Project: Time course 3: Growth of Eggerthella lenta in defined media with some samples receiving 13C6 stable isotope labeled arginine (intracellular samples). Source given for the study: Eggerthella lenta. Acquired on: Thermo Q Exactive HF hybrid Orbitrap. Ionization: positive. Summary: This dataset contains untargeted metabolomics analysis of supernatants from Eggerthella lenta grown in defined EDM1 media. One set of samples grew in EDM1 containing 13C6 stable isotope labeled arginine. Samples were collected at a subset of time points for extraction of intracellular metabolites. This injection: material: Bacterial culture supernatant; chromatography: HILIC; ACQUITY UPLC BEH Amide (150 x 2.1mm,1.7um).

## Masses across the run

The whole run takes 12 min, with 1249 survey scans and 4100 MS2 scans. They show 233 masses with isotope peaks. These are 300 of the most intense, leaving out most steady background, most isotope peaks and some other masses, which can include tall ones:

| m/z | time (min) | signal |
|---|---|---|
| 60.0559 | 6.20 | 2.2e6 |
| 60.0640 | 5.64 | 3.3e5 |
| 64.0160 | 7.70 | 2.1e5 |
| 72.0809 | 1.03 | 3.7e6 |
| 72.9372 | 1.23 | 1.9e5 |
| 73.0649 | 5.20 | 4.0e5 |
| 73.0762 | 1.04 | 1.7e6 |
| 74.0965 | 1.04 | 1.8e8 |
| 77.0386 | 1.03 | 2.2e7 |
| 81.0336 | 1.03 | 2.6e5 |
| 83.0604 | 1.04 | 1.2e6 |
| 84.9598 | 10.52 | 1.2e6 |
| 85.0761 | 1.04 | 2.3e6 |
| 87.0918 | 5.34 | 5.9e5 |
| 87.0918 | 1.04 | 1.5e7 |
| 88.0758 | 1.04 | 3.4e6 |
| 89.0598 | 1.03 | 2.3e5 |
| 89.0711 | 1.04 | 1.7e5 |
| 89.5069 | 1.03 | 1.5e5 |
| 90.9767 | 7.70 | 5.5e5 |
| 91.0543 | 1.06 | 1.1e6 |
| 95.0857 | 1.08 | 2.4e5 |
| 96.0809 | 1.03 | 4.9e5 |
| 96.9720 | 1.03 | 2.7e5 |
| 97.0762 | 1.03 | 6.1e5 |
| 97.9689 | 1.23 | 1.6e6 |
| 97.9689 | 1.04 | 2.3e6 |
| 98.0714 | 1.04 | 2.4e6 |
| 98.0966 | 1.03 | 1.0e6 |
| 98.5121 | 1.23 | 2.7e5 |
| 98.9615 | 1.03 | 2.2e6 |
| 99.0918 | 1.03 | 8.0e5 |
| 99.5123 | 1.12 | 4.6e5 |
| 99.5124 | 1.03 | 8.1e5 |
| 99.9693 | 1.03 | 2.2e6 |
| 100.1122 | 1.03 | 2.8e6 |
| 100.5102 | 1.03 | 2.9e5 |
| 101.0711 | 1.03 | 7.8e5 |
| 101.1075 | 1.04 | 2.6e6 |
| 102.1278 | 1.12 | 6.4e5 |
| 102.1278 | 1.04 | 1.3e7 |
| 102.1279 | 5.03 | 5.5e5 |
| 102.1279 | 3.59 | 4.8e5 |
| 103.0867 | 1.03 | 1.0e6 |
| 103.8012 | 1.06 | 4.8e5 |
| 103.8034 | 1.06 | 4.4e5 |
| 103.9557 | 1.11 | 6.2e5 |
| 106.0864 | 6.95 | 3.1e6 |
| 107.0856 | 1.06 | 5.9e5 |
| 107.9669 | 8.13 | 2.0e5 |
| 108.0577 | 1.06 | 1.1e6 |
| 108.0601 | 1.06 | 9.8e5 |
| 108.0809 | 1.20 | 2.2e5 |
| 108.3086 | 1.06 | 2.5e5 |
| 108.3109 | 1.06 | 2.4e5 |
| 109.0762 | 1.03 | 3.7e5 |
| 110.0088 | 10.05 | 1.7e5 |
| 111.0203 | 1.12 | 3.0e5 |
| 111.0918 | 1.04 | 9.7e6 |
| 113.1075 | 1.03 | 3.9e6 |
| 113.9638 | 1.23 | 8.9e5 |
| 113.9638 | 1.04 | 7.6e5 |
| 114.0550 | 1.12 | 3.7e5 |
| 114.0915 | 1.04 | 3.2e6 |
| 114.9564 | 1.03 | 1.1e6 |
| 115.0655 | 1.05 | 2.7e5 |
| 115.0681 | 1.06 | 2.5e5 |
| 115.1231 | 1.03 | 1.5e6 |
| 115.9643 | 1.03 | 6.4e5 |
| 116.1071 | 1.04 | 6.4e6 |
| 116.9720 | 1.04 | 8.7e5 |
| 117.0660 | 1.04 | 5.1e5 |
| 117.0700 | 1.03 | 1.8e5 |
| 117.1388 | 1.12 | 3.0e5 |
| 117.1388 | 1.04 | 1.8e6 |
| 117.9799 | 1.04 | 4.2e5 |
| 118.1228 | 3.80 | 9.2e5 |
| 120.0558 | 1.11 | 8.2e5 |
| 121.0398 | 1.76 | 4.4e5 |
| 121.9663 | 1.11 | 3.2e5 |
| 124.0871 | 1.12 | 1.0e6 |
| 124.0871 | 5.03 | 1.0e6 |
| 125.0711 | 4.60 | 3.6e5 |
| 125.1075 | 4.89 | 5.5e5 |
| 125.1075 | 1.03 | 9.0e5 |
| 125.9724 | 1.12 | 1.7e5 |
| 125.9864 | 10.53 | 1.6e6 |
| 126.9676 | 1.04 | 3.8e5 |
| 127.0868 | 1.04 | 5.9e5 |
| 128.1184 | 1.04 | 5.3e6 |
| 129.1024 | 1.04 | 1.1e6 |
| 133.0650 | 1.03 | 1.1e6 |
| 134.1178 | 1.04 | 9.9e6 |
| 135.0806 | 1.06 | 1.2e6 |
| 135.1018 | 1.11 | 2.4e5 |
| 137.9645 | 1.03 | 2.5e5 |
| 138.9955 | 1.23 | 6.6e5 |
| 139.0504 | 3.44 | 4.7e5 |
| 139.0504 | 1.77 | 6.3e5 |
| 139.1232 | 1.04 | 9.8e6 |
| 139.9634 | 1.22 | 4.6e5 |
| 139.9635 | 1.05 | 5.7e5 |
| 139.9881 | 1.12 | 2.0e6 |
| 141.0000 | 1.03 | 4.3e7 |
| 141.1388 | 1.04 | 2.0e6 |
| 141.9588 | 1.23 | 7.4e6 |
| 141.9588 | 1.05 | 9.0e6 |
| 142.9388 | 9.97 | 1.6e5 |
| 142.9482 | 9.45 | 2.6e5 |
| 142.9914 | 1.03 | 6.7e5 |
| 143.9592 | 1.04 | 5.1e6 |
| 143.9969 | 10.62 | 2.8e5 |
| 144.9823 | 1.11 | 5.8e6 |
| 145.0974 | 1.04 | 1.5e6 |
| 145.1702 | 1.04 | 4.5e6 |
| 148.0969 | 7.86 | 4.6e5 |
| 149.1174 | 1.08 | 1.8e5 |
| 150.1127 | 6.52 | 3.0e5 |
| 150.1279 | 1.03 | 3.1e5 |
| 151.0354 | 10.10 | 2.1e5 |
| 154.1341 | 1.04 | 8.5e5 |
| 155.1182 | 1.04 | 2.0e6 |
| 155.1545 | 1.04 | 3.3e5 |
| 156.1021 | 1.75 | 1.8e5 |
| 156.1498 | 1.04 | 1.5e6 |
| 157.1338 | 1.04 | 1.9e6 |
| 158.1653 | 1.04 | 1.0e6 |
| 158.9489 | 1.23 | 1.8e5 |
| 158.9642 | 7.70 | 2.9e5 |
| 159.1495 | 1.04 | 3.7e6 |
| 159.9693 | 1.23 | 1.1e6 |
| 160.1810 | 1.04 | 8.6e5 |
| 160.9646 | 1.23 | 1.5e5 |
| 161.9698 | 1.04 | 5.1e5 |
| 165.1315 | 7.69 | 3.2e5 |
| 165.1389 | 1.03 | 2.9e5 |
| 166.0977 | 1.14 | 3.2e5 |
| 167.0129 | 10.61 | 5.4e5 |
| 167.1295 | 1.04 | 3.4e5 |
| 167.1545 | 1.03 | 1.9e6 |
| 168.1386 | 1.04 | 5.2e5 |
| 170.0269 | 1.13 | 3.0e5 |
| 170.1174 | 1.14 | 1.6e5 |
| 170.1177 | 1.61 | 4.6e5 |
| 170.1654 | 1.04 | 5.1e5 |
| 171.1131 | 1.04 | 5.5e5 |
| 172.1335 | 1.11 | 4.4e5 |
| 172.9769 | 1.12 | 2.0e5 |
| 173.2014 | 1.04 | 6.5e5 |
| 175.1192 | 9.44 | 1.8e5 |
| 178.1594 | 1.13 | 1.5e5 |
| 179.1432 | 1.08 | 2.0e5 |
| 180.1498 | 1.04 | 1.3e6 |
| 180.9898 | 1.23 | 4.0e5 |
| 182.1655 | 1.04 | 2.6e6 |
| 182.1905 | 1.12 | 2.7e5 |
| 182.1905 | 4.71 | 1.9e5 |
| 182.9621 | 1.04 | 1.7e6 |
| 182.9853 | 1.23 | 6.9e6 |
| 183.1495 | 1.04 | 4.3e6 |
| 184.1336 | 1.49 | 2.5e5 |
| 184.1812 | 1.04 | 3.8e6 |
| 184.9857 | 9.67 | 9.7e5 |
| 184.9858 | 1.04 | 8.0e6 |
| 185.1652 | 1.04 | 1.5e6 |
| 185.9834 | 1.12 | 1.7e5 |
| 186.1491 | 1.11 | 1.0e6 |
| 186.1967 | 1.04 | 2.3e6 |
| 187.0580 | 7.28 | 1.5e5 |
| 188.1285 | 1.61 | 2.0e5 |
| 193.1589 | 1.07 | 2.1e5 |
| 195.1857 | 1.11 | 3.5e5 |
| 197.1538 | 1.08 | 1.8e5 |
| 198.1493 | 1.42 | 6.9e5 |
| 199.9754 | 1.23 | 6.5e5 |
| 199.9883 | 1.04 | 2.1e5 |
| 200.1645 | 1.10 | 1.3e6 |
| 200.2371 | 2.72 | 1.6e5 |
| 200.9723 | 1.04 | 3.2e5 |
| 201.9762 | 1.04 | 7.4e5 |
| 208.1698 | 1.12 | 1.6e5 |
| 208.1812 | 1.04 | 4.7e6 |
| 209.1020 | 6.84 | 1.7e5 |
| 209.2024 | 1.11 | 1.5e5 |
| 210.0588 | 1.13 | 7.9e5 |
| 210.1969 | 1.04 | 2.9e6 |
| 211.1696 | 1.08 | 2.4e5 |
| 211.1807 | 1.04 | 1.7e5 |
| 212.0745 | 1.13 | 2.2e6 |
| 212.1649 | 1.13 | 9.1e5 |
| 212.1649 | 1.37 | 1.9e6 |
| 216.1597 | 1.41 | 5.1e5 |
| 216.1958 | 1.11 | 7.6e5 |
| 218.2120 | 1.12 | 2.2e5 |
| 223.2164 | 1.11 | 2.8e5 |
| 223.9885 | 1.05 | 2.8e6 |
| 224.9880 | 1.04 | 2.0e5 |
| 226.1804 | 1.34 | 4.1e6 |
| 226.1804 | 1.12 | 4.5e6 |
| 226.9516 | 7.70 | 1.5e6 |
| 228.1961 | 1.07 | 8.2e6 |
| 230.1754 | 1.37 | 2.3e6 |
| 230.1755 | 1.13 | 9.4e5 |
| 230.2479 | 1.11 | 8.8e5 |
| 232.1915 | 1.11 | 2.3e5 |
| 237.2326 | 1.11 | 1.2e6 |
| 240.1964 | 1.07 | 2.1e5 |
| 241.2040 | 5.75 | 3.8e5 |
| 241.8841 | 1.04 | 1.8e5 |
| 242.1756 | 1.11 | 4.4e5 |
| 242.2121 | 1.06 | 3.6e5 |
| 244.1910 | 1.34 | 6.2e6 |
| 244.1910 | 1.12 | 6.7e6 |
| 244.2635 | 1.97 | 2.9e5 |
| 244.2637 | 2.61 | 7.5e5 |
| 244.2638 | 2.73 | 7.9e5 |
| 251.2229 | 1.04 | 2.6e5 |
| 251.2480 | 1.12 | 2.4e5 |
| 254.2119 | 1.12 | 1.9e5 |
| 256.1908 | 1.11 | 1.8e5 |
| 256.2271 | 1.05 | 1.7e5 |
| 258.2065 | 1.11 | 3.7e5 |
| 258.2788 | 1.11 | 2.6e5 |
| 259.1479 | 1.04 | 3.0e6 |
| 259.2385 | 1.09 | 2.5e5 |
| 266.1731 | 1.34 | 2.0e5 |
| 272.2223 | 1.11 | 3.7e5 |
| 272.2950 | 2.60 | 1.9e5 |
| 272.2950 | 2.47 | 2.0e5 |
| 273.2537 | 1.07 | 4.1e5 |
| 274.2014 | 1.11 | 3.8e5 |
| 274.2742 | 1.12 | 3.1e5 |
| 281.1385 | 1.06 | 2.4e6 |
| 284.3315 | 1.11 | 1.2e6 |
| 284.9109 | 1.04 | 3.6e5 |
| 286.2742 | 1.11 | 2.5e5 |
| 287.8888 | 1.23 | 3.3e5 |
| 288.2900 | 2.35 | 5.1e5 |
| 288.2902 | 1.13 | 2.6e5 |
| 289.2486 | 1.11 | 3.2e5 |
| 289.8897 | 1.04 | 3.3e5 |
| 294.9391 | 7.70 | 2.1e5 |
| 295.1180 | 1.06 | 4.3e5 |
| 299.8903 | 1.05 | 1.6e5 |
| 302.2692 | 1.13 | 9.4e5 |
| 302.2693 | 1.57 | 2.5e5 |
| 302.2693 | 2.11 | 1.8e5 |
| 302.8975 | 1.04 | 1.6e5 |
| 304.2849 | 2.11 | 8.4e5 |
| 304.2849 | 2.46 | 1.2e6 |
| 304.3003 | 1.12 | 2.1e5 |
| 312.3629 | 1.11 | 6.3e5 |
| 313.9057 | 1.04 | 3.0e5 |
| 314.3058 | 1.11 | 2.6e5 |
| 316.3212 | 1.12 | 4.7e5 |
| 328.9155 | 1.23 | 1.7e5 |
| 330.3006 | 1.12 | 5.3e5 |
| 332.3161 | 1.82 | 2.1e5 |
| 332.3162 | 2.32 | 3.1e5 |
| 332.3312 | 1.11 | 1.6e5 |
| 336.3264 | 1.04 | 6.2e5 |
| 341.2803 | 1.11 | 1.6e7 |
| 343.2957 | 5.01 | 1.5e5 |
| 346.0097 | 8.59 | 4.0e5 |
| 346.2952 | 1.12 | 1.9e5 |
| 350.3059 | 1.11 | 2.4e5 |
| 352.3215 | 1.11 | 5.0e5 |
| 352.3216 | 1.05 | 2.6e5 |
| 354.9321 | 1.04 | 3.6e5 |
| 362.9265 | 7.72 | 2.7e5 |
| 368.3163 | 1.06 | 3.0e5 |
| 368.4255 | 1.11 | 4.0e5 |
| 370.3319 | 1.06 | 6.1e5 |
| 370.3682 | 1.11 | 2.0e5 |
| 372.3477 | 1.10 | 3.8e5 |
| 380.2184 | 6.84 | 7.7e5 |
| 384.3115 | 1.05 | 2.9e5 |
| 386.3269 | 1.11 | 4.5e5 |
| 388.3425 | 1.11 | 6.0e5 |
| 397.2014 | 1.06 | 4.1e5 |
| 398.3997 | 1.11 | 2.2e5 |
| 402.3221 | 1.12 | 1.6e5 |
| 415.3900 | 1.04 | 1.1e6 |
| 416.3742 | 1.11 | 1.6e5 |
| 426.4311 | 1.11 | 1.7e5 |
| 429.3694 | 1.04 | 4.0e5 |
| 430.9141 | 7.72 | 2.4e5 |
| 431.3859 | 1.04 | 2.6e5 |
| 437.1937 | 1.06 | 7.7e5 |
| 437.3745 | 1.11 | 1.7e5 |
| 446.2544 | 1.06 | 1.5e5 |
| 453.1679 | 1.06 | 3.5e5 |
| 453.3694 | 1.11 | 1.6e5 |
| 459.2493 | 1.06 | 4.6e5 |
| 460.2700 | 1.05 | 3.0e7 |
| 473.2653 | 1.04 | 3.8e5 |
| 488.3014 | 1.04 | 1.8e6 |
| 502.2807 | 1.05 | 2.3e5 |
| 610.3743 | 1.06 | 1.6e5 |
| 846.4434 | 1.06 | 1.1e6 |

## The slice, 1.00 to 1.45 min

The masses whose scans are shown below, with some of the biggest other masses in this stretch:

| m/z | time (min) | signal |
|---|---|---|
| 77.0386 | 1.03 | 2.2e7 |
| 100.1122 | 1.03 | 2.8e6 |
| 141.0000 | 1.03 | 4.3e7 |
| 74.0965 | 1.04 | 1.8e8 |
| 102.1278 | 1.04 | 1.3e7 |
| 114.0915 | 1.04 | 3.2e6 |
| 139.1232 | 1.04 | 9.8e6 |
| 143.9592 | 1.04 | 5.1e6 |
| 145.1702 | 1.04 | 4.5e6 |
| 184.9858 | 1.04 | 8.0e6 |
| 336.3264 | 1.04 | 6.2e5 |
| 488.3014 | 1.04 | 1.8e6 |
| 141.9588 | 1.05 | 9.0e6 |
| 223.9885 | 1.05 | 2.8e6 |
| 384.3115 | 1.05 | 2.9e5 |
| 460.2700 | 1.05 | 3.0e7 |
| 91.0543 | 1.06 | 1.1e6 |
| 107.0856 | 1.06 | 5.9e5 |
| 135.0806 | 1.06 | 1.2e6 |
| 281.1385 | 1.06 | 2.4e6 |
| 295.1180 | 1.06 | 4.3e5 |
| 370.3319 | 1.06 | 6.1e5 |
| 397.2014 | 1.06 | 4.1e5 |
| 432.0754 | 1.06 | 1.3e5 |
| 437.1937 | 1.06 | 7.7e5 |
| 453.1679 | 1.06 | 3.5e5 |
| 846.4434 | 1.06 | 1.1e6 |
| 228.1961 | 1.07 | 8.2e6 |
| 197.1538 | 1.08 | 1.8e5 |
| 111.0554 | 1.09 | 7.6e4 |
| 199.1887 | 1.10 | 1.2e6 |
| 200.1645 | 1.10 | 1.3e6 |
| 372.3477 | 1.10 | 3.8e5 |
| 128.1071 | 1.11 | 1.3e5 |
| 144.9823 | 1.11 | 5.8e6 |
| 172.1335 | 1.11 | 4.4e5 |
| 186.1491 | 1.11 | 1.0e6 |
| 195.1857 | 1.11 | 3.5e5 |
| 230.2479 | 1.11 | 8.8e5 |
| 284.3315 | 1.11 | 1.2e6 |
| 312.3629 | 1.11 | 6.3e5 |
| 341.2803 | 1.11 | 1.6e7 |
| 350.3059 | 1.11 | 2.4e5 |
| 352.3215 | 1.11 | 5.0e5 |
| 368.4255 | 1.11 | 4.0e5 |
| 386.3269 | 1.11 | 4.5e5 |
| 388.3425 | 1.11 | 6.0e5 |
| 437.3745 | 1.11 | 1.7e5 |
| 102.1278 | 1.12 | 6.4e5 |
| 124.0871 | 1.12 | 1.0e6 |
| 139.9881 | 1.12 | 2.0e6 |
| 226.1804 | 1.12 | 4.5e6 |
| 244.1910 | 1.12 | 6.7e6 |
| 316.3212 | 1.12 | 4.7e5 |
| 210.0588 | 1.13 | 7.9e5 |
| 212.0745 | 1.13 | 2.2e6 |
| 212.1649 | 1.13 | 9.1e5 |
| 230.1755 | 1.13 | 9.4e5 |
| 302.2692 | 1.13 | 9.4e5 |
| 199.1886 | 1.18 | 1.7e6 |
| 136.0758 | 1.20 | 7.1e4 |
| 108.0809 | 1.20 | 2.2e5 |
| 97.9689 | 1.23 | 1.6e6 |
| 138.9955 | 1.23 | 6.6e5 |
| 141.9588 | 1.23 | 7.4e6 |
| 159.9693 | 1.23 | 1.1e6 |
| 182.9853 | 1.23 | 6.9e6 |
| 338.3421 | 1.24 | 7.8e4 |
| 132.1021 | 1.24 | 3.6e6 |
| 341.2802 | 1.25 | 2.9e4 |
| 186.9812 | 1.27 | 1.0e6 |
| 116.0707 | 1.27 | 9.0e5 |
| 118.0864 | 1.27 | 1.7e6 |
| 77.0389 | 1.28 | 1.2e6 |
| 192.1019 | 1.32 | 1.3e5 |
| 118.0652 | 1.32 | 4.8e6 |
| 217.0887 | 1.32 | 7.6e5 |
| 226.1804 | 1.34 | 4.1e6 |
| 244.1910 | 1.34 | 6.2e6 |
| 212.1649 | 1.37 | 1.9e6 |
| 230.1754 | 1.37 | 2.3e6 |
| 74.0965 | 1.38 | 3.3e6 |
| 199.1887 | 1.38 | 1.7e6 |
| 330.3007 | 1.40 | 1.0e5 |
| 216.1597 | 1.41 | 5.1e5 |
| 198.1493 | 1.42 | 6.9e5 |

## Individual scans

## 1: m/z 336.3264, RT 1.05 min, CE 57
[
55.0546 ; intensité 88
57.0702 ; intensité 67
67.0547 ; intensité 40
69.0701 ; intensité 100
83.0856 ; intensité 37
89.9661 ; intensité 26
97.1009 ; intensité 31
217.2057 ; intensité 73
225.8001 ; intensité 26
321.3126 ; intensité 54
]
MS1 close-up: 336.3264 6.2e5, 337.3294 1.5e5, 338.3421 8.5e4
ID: Ion formula C22H42NO+; adduct and structure open.
Peaks: m/z 97.1009 C7H13+ | m/z 83.0856 C6H11+ | m/z 69.0701 C5H9+ | m/z 67.0547 C5H7+ | m/z 57.0702 C4H9+ | m/z 55.0546 C4H7+

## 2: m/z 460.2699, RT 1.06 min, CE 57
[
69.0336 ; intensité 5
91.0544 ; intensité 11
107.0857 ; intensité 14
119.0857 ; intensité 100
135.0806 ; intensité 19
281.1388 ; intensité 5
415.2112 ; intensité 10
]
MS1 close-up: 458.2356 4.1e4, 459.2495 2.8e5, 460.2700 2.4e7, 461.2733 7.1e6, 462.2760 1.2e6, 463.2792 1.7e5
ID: Formula only (level 4): ion C26H38NO6+; adduct uncertain.
Peaks: m/z 415.2112 C24H31O6+ (loss of C2H7N) | m/z 281.1388 C15H21O5+ | m/z 135.0806 C9H11O+ | m/z 119.0857 C9H11+ | m/z 107.0857 C8H11+ | m/z 91.0544 C7H7+ | m/z 69.0336 C4H5O+

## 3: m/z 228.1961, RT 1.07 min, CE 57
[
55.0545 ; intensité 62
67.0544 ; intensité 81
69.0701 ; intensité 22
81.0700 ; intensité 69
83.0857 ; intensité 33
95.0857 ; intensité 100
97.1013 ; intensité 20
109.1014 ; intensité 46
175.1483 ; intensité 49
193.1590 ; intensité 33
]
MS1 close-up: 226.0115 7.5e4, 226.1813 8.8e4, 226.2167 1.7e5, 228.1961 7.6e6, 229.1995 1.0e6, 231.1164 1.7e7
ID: Ion formula C13H26NO2+; adduct and structure open.
Peaks: m/z 193.1590 C13H21O+ (loss of H2O + NH3) | m/z 175.1483 C13H19+ (loss of 2 H2O + NH3) | m/z 109.1014 C8H13+ | m/z 97.1013 C7H13+ | m/z 95.0857 C7H11+ | m/z 83.0857 C6H11+ | m/z 81.0700 C6H9+ | m/z 69.0701 C5H9+ | m/z 67.0544 C5H7+ | m/z 55.0545 C4H7+

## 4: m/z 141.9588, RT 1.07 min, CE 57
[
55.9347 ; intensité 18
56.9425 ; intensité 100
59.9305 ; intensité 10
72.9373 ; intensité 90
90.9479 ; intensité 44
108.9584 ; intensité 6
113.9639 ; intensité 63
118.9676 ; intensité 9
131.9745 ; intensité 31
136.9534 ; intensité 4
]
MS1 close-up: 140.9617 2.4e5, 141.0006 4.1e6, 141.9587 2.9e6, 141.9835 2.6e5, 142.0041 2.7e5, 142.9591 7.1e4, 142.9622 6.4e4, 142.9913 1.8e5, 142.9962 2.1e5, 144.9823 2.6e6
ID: Reads as inorganic or metal-containing ion.

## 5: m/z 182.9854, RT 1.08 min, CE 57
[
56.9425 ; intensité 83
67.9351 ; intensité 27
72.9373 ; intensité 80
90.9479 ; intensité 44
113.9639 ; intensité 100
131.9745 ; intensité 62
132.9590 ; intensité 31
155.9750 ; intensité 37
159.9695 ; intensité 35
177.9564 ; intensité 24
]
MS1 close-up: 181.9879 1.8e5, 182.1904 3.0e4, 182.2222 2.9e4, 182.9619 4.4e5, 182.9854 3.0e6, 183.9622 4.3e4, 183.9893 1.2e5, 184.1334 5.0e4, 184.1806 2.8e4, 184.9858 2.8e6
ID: Reads as inorganic or metal-containing ion.

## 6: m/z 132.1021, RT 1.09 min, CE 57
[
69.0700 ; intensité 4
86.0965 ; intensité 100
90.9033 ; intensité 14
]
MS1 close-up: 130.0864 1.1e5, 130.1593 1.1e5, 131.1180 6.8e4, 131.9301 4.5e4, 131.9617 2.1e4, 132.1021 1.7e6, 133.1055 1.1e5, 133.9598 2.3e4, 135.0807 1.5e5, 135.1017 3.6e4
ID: Ion C6H14NO2+, likely [M+H]+ of C6H13NO2; structure open. Likely class: Carboxylic acids and derivatives.
Peaks: m/z 86.0965 C5H12N+ (loss of CH2O2) | m/z 69.0700 C5H9+ (loss of CH5NO2)

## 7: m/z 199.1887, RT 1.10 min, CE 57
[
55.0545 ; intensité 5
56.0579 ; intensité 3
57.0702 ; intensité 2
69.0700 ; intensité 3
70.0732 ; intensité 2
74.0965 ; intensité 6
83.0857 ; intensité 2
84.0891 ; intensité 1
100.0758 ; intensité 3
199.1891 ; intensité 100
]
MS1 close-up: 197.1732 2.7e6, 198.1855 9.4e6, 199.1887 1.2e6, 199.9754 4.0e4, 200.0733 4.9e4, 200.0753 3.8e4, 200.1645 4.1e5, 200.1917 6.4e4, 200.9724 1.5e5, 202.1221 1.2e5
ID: [M+H]+ of C12H23NO, probably Azacyclotridecan-2-one, O=C1CCCCCCCCCCCN1. The selected precursor is its M+1 isotope peak.

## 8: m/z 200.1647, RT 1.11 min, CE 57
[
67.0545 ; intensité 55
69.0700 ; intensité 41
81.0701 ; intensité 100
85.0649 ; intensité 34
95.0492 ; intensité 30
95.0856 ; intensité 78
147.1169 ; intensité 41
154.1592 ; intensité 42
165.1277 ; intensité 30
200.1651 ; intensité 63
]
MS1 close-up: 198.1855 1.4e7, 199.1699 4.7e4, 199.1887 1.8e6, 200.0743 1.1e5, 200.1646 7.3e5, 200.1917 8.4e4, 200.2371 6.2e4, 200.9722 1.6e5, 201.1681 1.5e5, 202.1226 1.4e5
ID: Ion formula C11H22NO2+; adduct and structure open.
Peaks: m/z 200.1651 precursor | m/z 165.1277 C11H17O+ (loss of H2O + NH3) | m/z 154.1592 C10H20N+ (loss of CH2O2) | m/z 147.1169 C11H15+ (loss of 2 H2O + NH3) | m/z 95.0856 C7H11+ | m/z 95.0492 C6H7O+ | m/z 85.0649 C5H9O+ | m/z 81.0701 C6H9+ | m/z 69.0700 C5H9+ | m/z 67.0545 C5H7+

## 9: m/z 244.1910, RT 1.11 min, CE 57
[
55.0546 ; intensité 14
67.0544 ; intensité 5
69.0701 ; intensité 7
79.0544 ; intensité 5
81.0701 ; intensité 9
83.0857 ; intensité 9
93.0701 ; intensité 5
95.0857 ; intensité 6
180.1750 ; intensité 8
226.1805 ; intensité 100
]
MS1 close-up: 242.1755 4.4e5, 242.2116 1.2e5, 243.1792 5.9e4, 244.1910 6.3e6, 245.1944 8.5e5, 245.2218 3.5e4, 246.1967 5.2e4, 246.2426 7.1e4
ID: Ion C13H26NO3+, likely [M+H]+ of C13H25NO3; structure open. Likely class: Fatty Acyls.
Peaks: m/z 226.1805 C13H24NO2+ (loss of H2O) | m/z 180.1750 C12H22N+ (loss of CH2O2 + H2O) | m/z 95.0857 C7H11+ | m/z 93.0701 C7H9+ | m/z 83.0857 C6H11+ | m/z 81.0701 C6H9+ | m/z 79.0544 C6H7+ | m/z 69.0701 C5H9+ | m/z 67.0544 C5H7+ | m/z 55.0546 C4H7+
Chance of each structure for C13H25NO3 [M+H]+: 13-amino-13-oxotridecanoic acid, NC(=O)CCCCCCCCCCCC(=O)O (in silico) 21% | not listed 79%

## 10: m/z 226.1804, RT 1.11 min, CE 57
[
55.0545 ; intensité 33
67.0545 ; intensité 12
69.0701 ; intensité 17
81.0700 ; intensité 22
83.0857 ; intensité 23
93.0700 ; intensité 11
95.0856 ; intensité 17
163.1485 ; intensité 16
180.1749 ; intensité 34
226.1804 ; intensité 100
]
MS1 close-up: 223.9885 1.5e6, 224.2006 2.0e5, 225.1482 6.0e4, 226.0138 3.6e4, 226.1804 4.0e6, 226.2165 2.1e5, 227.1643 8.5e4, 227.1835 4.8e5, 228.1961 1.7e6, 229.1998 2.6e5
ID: Elutes with scan 9, and the two masses fit one molecule, C13H25NO3, as [M+H]+ there and [M+H-H2O]+ here. That would make the ion C13H24NO2+.
Peaks: m/z 226.1804 precursor | m/z 180.1749 C12H22N+ (loss of CH2O2) | m/z 163.1485 C12H19+ (loss of CH5NO2) | m/z 95.0856 C7H11+ | m/z 93.0700 C7H9+ | m/z 83.0857 C6H11+ | m/z 81.0700 C6H9+ | m/z 69.0701 C5H9+ | m/z 67.0545 C5H7+ | m/z 55.0545 C4H7+

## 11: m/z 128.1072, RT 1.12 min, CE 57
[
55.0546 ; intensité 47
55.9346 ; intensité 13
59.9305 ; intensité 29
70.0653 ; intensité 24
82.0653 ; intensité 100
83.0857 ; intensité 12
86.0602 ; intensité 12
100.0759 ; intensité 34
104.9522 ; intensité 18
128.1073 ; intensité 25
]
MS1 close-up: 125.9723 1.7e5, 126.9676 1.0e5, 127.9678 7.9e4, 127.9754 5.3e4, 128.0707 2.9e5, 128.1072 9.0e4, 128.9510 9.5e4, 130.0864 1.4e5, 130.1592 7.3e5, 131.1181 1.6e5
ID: Ion formula C7H14NO+; adduct and structure open.
Peaks: m/z 128.1073 precursor | m/z 100.0759 C5H10NO+ (loss of C2H4) | m/z 86.0602 C4H8NO+ (loss of C3H6) | m/z 83.0857 C6H11+ (loss of CH3NO) | m/z 82.0653 C5H8N+ (loss of C2H6O) | m/z 70.0653 C4H8N+ (loss of C3H6O) | m/z 55.0546 C4H7+ (loss of C3H7NO)

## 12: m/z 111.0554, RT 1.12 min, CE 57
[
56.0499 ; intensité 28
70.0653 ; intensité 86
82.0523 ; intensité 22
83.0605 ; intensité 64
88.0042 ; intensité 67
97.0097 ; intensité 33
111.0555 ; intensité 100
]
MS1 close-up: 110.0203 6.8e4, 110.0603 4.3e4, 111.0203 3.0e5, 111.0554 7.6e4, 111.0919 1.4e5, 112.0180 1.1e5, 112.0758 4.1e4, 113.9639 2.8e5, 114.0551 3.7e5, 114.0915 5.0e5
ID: Ion formula C5H7N2O+; adduct and structure open. The spectrum may be mixed.

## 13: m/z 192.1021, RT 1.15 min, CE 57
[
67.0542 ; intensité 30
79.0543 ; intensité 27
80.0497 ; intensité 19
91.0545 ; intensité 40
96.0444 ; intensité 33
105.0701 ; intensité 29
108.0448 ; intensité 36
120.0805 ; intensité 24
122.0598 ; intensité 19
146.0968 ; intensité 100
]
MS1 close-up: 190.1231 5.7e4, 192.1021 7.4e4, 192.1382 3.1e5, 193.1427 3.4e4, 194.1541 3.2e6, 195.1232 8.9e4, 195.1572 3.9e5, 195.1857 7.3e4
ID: Ion formula C11H14NO2+; adduct and structure open.
Peaks: m/z 146.0968 C10H12N+ (loss of CH2O2) | m/z 122.0598 C7H8NO+ (loss of C4H6O) | m/z 120.0805 C8H10N+ (loss of C3H4O2) | m/z 108.0448 C6H6NO+ (loss of C5H8O) | m/z 105.0701 C8H9+ (loss of C3H5NO2) | m/z 96.0444 C5H6NO+ (loss of C6H8O) | m/z 91.0545 C7H7+ | m/z 80.0497 C5H6N+ | m/z 79.0543 C6H7+ | m/z 67.0542 C5H7+

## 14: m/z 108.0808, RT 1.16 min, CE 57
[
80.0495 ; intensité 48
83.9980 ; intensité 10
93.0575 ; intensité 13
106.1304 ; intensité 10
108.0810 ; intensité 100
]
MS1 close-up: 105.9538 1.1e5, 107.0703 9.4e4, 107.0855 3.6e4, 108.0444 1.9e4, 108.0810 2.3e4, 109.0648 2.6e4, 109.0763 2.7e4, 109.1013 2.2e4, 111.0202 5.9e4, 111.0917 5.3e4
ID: Ion C7H10N+, likely [M+H]+ of C7H9N; structure open.
Peaks: m/z 108.0810 precursor | m/z 93.0575 C6H7N+• | m/z 80.0495 C5H6N+ (loss of C2H4)
Chance of each structure for C7H9N [M+H]+: 3-ethylpyridine, CCc1cccnc1 41% | 2-ethylpyridine, CCc1ccccn1 22% | 4-ethylpyridine, CCc1ccncc1 3% | not listed 34%

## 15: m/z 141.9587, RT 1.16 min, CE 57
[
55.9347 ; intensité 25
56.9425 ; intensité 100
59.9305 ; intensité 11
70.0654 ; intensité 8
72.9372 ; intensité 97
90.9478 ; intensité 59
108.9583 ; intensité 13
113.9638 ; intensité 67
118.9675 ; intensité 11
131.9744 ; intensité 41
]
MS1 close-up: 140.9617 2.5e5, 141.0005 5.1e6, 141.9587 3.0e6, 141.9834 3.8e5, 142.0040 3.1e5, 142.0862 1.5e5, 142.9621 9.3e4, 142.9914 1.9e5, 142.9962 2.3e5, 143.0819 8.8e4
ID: Reads as inorganic or metal-containing ion.

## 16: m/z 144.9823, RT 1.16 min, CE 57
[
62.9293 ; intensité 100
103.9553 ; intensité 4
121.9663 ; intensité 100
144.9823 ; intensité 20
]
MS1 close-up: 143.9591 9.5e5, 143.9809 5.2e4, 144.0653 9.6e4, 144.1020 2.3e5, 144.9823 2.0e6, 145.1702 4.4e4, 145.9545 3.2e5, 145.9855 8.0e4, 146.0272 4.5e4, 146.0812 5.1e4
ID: Reads as inorganic or metal-containing ion.

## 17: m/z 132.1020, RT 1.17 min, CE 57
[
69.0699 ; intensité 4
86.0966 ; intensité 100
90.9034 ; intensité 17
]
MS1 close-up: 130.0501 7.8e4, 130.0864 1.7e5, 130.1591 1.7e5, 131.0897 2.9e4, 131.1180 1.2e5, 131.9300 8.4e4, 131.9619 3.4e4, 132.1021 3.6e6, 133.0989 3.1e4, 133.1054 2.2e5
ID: Ion C6H14NO2+, likely [M+H]+ of C6H13NO2; structure open. Likely class: Carboxylic acids and derivatives.
Peaks: m/z 86.0966 C5H12N+ (loss of CH2O2) | m/z 69.0699 C5H9+ (loss of CH5NO2)
Chance of each structure for C6H13NO2 [M+H]+: Leucine, CC(C)CC(N)C(=O)O 36% | Norleucine, CCCCC(N)C(=O)O 11% | not listed 53%

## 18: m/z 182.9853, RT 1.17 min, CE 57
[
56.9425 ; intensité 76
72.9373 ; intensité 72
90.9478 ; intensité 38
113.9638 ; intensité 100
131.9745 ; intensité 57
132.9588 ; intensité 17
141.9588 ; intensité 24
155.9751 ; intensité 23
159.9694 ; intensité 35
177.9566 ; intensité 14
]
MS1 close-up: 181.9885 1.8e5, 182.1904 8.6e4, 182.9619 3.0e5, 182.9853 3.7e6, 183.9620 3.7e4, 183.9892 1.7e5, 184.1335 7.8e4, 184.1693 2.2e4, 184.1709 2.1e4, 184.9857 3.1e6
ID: Reads as inorganic or metal-containing ion.

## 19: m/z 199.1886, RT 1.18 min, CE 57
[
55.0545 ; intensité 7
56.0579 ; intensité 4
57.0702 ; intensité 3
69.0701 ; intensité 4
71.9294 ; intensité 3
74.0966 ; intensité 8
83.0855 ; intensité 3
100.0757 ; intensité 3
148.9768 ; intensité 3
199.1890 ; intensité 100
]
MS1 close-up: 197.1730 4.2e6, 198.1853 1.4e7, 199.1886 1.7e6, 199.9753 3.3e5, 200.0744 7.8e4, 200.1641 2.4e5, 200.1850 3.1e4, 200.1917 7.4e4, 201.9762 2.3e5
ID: [M+H]+ of C12H23NO, probably Azacyclotridecan-2-one, O=C1CCCCCCCCCCCN1. The selected precursor is its M+1 isotope peak.

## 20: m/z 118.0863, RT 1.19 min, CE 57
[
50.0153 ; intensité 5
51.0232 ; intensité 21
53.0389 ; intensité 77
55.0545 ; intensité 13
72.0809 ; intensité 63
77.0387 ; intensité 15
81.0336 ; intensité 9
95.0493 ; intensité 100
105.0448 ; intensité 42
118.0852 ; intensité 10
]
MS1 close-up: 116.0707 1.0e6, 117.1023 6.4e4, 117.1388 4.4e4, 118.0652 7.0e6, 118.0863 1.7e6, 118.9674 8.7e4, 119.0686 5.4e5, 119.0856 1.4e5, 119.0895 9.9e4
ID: Ion formula C5H12NO2+; adduct and structure open. The spectrum may be mixed.
Peaks: m/z 118.0852 precursor | m/z 72.0809 C4H10N+ (loss of CH2O2) | m/z 55.0545 C4H7+ (loss of CH5NO2) | m/z 53.0389 C4H5+ | m/z 51.0232 C4H3+

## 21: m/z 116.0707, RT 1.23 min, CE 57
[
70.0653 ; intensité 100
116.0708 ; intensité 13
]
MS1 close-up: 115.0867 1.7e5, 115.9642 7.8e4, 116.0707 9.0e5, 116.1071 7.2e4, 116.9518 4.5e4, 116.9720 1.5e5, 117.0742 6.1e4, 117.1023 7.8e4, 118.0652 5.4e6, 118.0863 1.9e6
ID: Ion formula C5H10NO2+; adduct and structure open. Likely class: Carboxylic acids and derivatives. May be an in-source fragment.
Peaks: m/z 116.0708 precursor | m/z 70.0653 C4H8N+ (loss of CH2O2)

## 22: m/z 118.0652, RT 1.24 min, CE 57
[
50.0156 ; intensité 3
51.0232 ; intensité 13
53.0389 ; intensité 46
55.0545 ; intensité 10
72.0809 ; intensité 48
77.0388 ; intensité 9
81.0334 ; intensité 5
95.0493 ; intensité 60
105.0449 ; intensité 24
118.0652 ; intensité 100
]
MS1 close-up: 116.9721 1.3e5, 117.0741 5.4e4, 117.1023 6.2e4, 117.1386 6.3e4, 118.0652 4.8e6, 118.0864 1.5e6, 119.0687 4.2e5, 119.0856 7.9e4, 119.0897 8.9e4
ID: Ion formula C8H8N+; adduct and structure open.

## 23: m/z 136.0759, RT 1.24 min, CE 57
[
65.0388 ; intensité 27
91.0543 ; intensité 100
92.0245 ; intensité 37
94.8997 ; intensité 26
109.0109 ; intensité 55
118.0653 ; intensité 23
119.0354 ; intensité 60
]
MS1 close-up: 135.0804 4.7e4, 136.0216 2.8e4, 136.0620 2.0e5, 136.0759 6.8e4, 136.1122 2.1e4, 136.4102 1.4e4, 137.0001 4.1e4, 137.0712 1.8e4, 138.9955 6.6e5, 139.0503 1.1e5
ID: Ion formula C8H10NO+; adduct and structure open. The spectrum may be mixed.

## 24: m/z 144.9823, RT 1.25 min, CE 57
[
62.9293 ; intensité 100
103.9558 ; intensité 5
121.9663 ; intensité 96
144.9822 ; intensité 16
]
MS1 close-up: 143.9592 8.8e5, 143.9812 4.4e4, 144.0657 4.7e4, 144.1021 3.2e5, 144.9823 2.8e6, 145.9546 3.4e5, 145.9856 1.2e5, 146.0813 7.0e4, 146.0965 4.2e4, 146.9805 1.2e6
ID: Reads as inorganic or metal-containing ion.

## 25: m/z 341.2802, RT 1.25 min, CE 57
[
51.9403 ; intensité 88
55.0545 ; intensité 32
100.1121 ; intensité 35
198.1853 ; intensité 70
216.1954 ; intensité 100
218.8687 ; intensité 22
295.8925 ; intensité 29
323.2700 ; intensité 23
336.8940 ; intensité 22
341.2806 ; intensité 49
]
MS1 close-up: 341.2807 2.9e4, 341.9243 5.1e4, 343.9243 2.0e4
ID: [M+H]+ of C19H36N2O3; a weak lead is CUDA (internal standard), O=C(O)CCCCCCCCCCCNC(=O)NC1CCCCC1 or something close to it. Likely class: Fatty Acyls. The spectrum may be mixed.
Peaks: m/z 341.2806 precursor | m/z 323.2700 C19H35N2O2+ (loss of H2O) | m/z 216.1954 C12H26NO2+ | m/z 198.1853 C12H24NO+ | m/z 100.1121 C6H14N+ | m/z 55.0545 C4H7+

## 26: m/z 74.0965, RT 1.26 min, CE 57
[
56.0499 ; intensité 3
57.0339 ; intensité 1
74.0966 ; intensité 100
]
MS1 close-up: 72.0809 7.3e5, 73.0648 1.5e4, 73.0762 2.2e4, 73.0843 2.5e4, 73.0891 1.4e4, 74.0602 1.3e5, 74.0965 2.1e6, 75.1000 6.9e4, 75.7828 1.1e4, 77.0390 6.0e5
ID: Ion formula C4H12N+; adduct and structure open.

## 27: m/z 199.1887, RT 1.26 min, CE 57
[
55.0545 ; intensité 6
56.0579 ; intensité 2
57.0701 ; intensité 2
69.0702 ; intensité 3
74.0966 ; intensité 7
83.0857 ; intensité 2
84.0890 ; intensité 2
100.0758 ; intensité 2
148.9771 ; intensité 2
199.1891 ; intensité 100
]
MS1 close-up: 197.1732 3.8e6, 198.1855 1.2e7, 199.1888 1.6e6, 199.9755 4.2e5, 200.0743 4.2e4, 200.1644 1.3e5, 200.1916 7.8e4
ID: Tentatively Azacyclotridecan-2-one, O=C1CCCCCCCCCCCN1 (C12H23NO, [M+H]+). The selected precursor is its M+1 isotope peak.

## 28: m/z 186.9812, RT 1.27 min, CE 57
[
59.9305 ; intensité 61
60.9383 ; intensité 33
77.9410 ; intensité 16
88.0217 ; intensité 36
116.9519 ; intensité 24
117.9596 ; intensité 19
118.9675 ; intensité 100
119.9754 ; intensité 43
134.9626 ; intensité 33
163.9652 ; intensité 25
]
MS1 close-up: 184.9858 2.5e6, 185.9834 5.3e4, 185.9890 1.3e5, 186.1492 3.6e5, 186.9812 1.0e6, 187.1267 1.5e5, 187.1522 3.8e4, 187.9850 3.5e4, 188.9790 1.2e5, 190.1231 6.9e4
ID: Reads as inorganic or metal-containing ion.

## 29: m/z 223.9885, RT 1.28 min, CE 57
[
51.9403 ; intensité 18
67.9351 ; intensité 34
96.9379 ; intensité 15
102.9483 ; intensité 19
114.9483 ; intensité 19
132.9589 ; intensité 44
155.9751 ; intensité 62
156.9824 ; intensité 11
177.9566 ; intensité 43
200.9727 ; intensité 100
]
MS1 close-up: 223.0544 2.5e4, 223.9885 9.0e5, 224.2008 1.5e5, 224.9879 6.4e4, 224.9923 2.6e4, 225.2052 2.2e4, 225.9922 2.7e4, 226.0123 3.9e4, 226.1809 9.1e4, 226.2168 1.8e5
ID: Reads as inorganic or metal-containing ion.

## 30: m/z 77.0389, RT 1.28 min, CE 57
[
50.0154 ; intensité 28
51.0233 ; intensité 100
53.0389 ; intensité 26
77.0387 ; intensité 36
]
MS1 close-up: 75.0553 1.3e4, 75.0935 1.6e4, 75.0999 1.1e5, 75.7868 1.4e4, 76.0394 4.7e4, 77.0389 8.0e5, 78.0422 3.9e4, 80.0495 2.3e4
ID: Ion formula C6H5+; adduct and structure open. May be an in-source fragment.
Peaks: m/z 77.0387 precursor | m/z 51.0233 C4H3+ (loss of C2H2) | m/z 50.0154 C4H2+•

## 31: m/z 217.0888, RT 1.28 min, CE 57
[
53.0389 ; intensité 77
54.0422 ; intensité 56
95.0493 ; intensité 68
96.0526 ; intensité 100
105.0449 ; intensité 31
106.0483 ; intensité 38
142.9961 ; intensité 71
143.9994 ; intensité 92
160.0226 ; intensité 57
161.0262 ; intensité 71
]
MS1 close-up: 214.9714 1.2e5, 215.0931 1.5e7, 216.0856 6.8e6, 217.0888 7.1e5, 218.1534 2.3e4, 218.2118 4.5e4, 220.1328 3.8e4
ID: Reads as magnesium adduct ion (MgC4H16N3O4Na+).

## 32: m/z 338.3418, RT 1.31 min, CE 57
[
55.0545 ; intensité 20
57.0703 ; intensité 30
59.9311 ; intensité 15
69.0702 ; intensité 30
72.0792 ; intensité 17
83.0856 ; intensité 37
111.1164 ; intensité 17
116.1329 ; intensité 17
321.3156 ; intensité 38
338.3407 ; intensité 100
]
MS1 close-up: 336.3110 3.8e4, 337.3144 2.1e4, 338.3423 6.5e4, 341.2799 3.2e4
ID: Ion formula C22H44NO+; adduct and structure open.
Peaks: m/z 338.3407 precursor | m/z 321.3156 C22H41O+ (loss of NH3) | m/z 111.1164 C8H15+ | m/z 83.0856 C6H11+ | m/z 69.0702 C5H9+ | m/z 57.0703 C4H9+ | m/z 55.0545 C4H7+

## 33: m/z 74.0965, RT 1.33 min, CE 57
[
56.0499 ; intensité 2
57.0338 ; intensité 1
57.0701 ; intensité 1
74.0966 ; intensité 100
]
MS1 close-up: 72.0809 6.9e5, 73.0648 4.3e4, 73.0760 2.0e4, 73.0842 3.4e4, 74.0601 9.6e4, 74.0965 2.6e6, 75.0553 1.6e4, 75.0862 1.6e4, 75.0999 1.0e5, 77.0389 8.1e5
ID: Best ion formula, uncertain: C4H12N+.

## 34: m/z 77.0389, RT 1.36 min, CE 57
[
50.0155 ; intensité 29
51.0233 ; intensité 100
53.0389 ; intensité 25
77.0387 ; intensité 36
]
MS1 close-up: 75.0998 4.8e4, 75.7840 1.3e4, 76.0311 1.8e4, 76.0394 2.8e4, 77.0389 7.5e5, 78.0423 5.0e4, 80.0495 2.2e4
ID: Ion formula C6H5+; adduct and structure open. May be an in-source fragment.
Peaks: m/z 77.0387 precursor | m/z 51.0233 C4H3+ (loss of C2H2) | m/z 50.0155 C4H2+•

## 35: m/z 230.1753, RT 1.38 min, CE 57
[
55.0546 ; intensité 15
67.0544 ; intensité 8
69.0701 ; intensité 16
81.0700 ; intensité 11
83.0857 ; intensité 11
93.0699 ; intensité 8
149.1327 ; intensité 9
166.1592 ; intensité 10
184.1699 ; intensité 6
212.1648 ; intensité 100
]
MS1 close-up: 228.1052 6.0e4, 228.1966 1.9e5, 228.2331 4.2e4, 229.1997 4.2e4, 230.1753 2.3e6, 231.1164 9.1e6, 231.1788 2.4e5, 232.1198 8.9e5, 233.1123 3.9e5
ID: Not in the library, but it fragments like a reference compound (CCCC(C)CC(CN)CC(=O)O) offset by +42.0106 = +C2H2O. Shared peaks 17, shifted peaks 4. Ion C12H24NO3+, neutral C12H23NO3. The link is tentative.
Peaks: m/z 212.1648 C12H22NO2+ (loss of H2O) | m/z 93.0699 C7H9+ | m/z 83.0857 C6H11+ | m/z 81.0700 C6H9+ | m/z 69.0701 C5H9+ | m/z 67.0544 C5H7+ | m/z 55.0546 C4H7+

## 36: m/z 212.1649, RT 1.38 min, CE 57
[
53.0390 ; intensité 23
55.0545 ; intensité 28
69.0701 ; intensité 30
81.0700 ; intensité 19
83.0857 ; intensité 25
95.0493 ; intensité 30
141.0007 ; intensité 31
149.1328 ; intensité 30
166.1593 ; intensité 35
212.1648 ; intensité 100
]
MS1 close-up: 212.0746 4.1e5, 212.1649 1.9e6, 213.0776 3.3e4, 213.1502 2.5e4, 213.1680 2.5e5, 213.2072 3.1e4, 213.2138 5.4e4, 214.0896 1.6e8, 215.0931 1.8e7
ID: Elutes with scan 35, which has this ion among its fragments, so it may be a piece formed before the scan. Going by this scan only: Ion formula C12H22NO2+; adduct and structure open. Likely class: Fatty Acyls. Another ion of the same compound would help confirm this.
Peaks: m/z 212.1648 precursor | m/z 166.1593 C11H20N+ (loss of CH2O2) | m/z 149.1328 C11H17+ (loss of CH5NO2) | m/z 95.0493 C6H7O+ | m/z 83.0857 C6H11+ | m/z 81.0700 C6H9+ | m/z 69.0701 C5H9+ | m/z 55.0545 C4H7+ | m/z 53.0390 C4H5+

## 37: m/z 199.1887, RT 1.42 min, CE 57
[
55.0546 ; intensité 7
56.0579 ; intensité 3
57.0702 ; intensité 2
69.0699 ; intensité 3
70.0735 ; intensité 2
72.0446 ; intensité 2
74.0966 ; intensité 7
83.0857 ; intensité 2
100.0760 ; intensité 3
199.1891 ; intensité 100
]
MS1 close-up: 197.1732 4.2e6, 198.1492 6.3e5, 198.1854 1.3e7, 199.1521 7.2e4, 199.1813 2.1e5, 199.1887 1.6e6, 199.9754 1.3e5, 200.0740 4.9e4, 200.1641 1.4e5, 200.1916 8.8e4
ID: Tentatively Azacyclotridecan-2-one, O=C1CCCCCCCCCCCN1 (C12H23NO, [M+H]+). The selected precursor is its M+1 isotope peak.

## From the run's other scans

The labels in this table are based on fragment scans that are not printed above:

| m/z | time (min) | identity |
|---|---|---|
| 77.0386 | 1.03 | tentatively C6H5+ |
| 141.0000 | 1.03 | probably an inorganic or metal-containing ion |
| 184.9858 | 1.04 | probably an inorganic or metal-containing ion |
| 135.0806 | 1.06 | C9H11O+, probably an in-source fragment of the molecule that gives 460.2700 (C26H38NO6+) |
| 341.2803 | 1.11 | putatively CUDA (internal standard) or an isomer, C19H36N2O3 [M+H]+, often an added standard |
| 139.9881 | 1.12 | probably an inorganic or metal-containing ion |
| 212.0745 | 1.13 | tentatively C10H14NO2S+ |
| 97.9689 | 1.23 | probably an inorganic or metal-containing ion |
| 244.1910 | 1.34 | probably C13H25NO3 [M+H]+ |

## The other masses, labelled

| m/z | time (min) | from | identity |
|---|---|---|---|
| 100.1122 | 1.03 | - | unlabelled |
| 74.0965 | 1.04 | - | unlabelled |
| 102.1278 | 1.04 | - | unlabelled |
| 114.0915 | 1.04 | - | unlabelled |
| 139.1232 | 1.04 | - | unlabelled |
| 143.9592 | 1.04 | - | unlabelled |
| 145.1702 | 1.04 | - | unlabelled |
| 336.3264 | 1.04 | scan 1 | C22H42NO+ |
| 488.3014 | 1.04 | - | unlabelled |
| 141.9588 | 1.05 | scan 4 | probably an inorganic or metal-containing ion |
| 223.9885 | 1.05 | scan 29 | probably an inorganic or metal-containing ion |
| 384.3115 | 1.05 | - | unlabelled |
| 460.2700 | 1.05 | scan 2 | C26H38NO6+ |
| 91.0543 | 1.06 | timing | probably an in-source fragment of the molecule that gives 460.2700 (C26H38NO6+) |
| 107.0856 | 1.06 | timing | probably an in-source fragment of the molecule that gives 460.2700 (C26H38NO6+) |
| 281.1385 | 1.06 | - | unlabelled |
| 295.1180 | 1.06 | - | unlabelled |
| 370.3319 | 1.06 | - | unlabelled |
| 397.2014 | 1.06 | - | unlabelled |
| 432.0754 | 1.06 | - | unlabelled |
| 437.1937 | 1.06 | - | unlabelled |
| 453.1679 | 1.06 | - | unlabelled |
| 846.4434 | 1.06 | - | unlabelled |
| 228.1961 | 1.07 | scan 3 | C13H26NO2+ |
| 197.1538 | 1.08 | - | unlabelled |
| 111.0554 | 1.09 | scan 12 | probably C5H7N2O+ (the spectrum may be mixed) |
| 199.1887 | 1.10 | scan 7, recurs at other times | perhaps an isotope peak of C12H24NO+ (perhaps background, or a peak's tail) |
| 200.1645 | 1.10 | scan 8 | C11H22NO2+ |
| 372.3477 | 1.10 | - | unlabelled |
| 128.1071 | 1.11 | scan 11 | C7H14NO+ |
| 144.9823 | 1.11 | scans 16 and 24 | probably an inorganic or metal-containing ion |
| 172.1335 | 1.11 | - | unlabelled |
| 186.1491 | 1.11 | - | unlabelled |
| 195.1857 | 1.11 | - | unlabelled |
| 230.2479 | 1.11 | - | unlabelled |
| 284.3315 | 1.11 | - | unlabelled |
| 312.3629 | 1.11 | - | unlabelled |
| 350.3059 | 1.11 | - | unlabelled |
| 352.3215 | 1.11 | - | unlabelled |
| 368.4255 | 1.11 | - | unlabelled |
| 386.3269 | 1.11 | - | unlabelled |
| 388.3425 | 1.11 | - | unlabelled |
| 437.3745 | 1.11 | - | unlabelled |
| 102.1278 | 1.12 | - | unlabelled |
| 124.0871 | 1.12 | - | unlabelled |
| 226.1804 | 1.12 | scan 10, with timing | probably [M+H-H2O]+ of the molecule that gives 244.1910 (C13H25NO3) |
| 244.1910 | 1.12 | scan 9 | probably C13H25NO3 [M+H]+ |
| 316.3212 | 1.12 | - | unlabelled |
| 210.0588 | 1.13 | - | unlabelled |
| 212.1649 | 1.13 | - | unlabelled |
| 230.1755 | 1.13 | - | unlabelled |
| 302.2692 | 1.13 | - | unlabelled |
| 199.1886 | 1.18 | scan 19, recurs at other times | perhaps an isotope peak of C12H24NO+ (perhaps background, or a peak's tail) |
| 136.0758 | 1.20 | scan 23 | probably C8H10NO+ (the spectrum may be mixed) |
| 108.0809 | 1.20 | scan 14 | probably C7H9N [M+H]+ |
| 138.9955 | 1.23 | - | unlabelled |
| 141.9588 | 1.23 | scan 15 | probably an inorganic or metal-containing ion |
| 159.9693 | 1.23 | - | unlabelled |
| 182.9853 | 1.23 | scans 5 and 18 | probably an inorganic or metal-containing ion |
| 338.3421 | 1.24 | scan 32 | C22H44NO+ |
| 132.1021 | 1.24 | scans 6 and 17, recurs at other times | probably C6H13NO2 [M+H]+ (perhaps background, or a peak's tail) |
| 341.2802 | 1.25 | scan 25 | tentatively CUDA (internal standard) or an isomer, C19H36N2O3 [M+H]+ (the spectrum may be mixed), often an added standard |
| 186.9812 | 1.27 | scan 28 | probably an inorganic or metal-containing ion |
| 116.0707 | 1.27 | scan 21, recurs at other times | C5H10NO2+ (perhaps background, or a peak's tail) |
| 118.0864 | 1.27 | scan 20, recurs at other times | C5H12NO2+ (the spectrum may be mixed) (perhaps background, or a peak's tail) |
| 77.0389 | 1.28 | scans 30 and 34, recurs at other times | C6H5+ (perhaps background, or a peak's tail) |
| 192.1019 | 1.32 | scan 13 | C11H14NO2+ |
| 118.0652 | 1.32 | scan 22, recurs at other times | probably C8H8N+ (perhaps background, or a peak's tail) |
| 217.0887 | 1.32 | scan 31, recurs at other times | probably a magnesium adduct ion (perhaps background, or a peak's tail) |
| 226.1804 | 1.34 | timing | probably [M+H-H2O]+ of the molecule that gives 244.1910 (C13H25NO3) |
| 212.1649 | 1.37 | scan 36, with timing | C12H22NO2+, probably an in-source fragment of the molecule that gives 230.1754 (C12H24NO3+) |
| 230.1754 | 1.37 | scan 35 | C12H24NO3+ |
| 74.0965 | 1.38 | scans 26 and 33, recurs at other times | probably C4H12N+ (perhaps background, or a peak's tail) |
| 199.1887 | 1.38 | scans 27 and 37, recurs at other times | perhaps an isotope peak of C12H24NO+ (perhaps background, or a peak's tail) |
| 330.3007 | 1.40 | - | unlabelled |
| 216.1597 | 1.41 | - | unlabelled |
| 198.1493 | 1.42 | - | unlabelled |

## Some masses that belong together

- At 1.12 min, 2 masses probably come from one molecule, C13H25NO3: 244.1910 [M+H]+ and 226.1804 [M+H-H2O]+.
- At 1.34 min, 2 masses probably come from one molecule, C13H25NO3: 244.1910 [M+H]+ and 226.1804 [M+H-H2O]+.